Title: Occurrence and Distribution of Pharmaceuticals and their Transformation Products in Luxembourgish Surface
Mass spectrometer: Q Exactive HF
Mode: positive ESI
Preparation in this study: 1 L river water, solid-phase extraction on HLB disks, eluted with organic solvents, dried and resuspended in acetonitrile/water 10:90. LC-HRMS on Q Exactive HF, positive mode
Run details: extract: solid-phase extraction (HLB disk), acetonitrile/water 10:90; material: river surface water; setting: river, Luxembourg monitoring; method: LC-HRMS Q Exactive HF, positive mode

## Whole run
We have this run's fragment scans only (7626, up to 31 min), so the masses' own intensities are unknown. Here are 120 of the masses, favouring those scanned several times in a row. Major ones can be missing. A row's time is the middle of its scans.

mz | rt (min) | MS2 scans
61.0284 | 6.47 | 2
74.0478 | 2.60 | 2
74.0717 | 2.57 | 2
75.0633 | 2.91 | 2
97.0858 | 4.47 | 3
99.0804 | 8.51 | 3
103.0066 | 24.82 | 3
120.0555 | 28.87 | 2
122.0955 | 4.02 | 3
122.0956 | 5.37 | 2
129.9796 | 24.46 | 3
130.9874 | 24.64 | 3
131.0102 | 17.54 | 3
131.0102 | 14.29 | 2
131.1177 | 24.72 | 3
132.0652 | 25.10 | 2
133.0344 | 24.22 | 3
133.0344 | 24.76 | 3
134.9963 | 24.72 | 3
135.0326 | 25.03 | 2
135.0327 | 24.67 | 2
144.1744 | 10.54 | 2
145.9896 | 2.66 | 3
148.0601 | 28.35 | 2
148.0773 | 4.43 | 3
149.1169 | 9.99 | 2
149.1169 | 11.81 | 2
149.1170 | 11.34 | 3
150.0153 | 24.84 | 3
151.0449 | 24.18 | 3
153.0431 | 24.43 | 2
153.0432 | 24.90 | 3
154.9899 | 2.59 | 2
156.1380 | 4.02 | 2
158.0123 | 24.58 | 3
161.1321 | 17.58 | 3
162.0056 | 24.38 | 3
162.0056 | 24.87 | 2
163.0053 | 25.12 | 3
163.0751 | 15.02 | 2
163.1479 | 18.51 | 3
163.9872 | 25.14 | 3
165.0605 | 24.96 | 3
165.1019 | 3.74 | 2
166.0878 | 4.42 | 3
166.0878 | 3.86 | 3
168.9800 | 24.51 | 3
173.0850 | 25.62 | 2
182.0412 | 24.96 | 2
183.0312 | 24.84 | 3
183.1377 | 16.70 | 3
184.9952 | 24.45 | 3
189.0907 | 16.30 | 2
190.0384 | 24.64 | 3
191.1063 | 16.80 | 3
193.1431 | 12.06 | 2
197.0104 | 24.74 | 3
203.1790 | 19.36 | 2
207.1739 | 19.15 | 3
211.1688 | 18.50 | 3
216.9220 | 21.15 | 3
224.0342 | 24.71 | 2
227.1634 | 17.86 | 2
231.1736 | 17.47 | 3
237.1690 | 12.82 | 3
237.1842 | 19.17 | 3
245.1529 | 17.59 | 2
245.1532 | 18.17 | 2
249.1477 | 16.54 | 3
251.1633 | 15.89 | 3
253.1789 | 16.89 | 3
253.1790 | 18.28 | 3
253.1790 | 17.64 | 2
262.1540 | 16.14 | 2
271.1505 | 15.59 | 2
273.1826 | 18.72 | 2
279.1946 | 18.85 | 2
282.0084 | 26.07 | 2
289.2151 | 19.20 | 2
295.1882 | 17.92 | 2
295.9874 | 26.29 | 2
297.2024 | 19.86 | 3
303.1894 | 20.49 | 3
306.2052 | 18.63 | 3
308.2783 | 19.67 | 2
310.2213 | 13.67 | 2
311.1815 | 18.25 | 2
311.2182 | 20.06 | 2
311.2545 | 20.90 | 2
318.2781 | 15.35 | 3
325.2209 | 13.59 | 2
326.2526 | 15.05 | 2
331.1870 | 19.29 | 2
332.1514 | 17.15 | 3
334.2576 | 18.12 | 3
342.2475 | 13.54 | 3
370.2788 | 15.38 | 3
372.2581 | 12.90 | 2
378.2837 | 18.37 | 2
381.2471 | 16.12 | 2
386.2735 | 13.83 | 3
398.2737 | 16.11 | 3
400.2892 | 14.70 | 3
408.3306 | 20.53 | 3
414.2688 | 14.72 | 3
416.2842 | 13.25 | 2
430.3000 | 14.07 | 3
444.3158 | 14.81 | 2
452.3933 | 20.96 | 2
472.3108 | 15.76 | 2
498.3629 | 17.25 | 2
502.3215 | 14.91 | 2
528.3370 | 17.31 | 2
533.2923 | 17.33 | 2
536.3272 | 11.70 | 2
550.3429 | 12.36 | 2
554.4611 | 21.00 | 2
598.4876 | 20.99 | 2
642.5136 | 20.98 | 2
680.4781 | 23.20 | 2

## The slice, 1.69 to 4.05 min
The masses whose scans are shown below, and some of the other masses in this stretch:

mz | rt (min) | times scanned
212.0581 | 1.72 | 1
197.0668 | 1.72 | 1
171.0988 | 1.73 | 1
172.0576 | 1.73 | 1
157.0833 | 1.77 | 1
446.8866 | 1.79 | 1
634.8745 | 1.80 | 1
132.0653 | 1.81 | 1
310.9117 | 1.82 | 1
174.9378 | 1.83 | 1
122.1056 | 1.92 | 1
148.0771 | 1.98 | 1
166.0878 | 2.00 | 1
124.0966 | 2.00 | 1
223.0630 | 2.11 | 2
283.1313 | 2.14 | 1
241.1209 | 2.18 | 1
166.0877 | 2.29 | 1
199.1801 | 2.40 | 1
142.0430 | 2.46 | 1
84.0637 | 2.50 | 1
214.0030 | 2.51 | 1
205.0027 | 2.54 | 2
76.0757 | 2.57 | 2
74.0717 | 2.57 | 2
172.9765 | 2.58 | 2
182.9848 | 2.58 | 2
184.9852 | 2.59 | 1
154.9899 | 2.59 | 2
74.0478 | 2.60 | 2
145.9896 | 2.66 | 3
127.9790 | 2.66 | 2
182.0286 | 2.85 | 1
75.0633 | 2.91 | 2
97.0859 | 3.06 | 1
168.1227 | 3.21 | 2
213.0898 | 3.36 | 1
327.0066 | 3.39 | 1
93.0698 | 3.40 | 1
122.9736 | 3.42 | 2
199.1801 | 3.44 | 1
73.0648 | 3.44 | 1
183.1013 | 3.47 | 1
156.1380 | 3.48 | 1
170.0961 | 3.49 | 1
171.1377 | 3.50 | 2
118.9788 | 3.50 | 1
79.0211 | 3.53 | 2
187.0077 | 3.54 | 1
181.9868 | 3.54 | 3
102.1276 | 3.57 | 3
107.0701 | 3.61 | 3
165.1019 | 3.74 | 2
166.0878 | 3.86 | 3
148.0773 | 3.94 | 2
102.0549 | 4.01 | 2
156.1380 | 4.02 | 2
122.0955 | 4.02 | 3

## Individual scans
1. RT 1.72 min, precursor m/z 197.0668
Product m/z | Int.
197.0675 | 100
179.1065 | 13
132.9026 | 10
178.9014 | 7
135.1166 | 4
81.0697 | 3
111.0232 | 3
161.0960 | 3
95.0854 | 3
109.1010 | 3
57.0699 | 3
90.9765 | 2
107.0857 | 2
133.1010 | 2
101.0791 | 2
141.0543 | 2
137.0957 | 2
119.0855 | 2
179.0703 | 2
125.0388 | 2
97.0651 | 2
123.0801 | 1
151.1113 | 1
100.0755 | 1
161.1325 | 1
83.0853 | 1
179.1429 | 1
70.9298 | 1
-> Fragments with one fitting formula: 81.0697 C6H9+, 57.0699 C4H9+. No confident formula. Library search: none.

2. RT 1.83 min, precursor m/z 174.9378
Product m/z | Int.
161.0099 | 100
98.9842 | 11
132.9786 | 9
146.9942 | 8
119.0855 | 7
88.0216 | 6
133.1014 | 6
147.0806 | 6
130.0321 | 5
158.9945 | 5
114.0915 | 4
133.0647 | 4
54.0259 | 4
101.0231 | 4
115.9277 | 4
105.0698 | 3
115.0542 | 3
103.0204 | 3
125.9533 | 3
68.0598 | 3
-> No confident formula. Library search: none.

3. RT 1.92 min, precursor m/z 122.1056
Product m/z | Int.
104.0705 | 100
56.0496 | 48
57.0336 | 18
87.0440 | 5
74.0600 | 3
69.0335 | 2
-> No confident formula. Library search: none.

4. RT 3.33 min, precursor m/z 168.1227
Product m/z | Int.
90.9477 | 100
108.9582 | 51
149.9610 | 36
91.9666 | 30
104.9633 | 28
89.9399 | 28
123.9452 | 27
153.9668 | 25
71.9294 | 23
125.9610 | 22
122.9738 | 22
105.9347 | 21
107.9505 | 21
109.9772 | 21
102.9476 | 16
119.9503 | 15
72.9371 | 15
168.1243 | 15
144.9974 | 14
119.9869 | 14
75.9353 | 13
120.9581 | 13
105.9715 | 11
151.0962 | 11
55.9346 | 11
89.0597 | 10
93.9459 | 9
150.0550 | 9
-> Likely inorganic or metal-containing ion.

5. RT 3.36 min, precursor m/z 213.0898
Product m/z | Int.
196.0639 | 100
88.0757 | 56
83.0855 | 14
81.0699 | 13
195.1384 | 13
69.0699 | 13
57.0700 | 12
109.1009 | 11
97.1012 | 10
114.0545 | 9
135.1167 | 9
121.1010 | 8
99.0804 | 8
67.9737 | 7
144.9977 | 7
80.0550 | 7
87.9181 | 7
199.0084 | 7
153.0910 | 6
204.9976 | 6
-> Neutral losses: NH3 to 196.0639. Fragments with one fitting formula: 88.0757 C4H10NO+, 83.0855 C6H11+, 81.0699 C6H9+, 69.0699 C5H9+, 57.0700 C4H9+. Candidate ion formulas, none certain: C6H17N2O4S+, score 0.38. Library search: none.

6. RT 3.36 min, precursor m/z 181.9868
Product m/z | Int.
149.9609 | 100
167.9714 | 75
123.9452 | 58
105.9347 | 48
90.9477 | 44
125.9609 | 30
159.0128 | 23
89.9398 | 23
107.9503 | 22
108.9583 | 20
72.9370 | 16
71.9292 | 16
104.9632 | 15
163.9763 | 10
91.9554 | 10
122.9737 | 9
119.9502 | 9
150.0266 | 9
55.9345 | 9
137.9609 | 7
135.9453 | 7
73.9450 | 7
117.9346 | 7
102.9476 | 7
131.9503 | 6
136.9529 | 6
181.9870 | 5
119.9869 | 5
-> Likely inorganic or metal-containing ion.

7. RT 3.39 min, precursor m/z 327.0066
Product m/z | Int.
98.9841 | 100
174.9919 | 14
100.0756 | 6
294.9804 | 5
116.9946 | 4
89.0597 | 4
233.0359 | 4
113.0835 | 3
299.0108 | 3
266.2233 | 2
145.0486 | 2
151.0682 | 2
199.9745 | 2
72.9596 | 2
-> Best ion formula, uncertain: C9H19Cl3O4P+. The call may need more than this one scan.

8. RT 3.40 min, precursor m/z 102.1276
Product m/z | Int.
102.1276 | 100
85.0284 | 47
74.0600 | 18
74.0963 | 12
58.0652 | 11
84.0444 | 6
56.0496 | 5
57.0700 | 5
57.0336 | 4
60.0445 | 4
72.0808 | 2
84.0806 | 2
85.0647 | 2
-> Neutral losses: C2H4 to 74.0963, C2H7N to 57.0700. Assigned ions: 74.0963 C4H12N+, 58.0652 C3H8N+, 57.0700 C4H9+. The ion is C6H16N+.

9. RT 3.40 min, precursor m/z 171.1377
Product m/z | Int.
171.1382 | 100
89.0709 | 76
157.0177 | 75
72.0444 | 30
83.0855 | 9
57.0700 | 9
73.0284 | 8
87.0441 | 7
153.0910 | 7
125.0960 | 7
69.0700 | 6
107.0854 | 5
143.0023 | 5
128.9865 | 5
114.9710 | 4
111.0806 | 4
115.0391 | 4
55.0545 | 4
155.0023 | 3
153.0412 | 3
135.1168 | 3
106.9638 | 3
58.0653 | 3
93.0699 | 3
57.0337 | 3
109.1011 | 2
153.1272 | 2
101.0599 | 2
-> C10H19O2+; most likely C10H18O2 as [M+H]+. No structure assigned.

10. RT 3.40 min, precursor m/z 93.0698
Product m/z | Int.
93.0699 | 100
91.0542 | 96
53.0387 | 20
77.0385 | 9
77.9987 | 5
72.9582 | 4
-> Peaks explained: 77.0385 C6H5+, 53.0387 C4H5+. The ion is C7H9+.

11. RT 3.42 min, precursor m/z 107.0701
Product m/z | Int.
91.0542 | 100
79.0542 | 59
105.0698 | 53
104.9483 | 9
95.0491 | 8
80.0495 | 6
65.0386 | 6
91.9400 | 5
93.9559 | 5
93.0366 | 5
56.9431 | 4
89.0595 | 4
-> Best ion formula, uncertain: C4H11O3+. The call may need more than this one scan.

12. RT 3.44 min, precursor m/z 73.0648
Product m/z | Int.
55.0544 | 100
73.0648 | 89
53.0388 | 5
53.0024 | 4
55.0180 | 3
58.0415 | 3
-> Neutral losses: H2O to 55.0544. Best ion formula, uncertain: C4H9O+.
Structure candidates for C4H8O [M+H]+, most likely first: 0.18 2-methylpropanal, CC(C)C=O | 0.14 Butanone, CCC(C)=O | 0.06 Butanal, CCCC=O | 0.62 not listed

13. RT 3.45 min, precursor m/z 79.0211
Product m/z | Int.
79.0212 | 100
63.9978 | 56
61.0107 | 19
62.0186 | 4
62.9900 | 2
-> Neutral losses: H2O to 61.0107. C2H6OS, seen as [M+H]+; assigned to Dimethyl sulfoxide, C[S+](C)[O-].
Structure candidates for C2H6OS [M+H]+, most likely first: 0.90 Dimethyl sulfoxide, C[S+](C)[O-] | 0.10 not listed

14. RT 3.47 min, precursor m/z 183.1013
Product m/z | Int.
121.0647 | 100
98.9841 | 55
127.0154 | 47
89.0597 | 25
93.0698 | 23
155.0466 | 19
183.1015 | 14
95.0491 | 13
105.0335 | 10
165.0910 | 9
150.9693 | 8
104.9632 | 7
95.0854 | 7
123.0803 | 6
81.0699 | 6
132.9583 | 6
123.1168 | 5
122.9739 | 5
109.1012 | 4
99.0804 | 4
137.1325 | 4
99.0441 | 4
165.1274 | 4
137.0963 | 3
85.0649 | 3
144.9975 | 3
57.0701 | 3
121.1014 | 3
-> C10H15O3+; most likely C10H14O3 as [M+H]+. No structure assigned.
Structure candidates for C10H14O3 [M+H]+, most likely first: 0.23 2-(2-phenoxyethoxy)ethanol, OCCOCCOc1ccccc1 | 0.77 not listed

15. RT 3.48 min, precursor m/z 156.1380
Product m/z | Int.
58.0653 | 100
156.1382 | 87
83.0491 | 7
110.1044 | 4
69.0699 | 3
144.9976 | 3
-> [M+H]+ of C9H17NO; probably Triacetonamine, CC1(C)CC(=O)CC(C)(C)N1 or a near isomer.
Structure candidates for C9H17NO [M+H]+, most likely first: 0.46 Triacetonamine, CC1(C)CC(=O)CC(C)(C)N1 | 0.54 not listed

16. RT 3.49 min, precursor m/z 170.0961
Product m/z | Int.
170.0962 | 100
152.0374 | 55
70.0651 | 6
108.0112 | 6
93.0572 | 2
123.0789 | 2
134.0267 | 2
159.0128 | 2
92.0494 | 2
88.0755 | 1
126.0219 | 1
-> Likely calcium adduct ion: CaC6H16N3+.

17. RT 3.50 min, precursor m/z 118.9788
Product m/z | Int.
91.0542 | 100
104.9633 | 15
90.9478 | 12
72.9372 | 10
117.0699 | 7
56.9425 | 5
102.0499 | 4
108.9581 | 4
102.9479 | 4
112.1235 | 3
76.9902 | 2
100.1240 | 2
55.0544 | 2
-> Neutral losses: C2H4 to 90.9478. No confident formula. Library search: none.

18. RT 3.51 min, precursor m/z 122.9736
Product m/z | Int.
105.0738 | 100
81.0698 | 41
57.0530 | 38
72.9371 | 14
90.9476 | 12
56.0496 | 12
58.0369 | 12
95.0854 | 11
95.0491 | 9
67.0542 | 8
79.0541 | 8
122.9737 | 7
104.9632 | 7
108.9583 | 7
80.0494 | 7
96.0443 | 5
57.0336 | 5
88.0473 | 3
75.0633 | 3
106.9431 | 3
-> Neutral losses: CH4O to 90.9476. No confident formula. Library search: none.

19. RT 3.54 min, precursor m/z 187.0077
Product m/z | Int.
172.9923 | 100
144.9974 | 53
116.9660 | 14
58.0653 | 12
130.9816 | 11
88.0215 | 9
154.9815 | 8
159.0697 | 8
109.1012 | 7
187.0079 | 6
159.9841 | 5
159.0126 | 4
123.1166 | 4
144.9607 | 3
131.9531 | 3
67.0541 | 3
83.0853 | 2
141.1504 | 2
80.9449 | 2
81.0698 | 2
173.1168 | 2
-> Neutral losses: C2H2O to 144.9974. No confident formula. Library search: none.

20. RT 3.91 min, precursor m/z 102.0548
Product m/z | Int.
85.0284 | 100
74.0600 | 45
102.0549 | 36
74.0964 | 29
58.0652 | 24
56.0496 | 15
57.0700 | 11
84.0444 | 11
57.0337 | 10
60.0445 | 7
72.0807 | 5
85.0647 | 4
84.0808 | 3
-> The ion is C4H8NO2+.

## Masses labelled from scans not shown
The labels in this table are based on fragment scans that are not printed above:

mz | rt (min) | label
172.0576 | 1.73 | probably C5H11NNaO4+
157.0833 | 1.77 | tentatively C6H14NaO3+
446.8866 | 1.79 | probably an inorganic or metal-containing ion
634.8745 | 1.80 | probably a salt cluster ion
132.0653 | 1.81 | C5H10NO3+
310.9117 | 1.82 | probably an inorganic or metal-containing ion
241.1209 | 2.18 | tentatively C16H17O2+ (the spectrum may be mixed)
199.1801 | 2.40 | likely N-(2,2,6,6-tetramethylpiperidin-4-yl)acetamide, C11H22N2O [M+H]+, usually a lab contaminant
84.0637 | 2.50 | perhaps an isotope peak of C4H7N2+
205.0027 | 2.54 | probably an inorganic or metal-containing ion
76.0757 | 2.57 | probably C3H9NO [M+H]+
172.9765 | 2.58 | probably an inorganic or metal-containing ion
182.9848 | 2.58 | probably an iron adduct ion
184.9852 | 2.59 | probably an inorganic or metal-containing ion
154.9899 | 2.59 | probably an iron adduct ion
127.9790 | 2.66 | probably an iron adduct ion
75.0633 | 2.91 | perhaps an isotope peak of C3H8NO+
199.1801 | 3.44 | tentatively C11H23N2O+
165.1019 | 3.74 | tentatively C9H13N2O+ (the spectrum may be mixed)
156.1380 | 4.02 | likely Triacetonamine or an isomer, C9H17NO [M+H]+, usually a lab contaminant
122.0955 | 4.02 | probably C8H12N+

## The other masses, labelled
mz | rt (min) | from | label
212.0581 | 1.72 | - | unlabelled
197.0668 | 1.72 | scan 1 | unlabelled
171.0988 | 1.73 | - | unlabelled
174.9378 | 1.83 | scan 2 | unlabelled
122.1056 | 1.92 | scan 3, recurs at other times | unlabelled (perhaps background, or a peak's tail)
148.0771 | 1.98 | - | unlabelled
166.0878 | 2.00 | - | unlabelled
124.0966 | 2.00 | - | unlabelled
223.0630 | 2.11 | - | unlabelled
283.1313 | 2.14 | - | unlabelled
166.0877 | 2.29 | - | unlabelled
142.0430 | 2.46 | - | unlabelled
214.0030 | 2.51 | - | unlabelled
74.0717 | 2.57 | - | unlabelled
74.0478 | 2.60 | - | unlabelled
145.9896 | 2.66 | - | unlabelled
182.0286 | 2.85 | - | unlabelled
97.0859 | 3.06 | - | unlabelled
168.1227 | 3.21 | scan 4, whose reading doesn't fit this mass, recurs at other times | unlabelled (perhaps background, or a peak's tail)
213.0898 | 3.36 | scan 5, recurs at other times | unlabelled (perhaps background, or a peak's tail)
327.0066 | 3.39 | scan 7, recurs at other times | tentatively C9H19Cl3O4P+ (perhaps background, or a peak's tail)
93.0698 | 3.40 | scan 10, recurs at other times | probably C7H9+ (perhaps background, or a peak's tail)
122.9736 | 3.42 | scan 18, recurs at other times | unlabelled (perhaps background, or a peak's tail)
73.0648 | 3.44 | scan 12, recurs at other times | tentatively C4H9O+ (perhaps background, or a peak's tail)
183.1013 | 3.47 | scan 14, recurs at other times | probably C10H14O3 [M+H]+ (perhaps background, or a peak's tail)
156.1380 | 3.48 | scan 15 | likely Triacetonamine or an isomer, C9H17NO [M+H]+, usually a lab contaminant
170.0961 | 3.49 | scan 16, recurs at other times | probably a calcium adduct ion (perhaps background, or a peak's tail)
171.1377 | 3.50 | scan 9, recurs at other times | probably C10H18O2 [M+H]+ (perhaps background, or a peak's tail)
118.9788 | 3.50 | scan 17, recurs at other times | unlabelled (perhaps background, or a peak's tail)
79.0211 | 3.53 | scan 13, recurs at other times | Dimethyl sulfoxide, C2H6OS [M+H]+, usually a lab contaminant (perhaps background, or a peak's tail)
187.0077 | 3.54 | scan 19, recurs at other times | unlabelled (perhaps background, or a peak's tail)
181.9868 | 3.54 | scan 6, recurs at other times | probably an inorganic or metal-containing ion (perhaps background, or a peak's tail)
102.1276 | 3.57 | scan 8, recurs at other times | probably C6H16N+ (perhaps background, or a peak's tail)
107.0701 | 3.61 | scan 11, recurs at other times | tentatively C4H11O3+ (perhaps background, or a peak's tail)
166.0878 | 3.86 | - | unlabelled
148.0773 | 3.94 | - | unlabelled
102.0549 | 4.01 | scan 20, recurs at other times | C4H8NO2+ (perhaps background, or a peak's tail)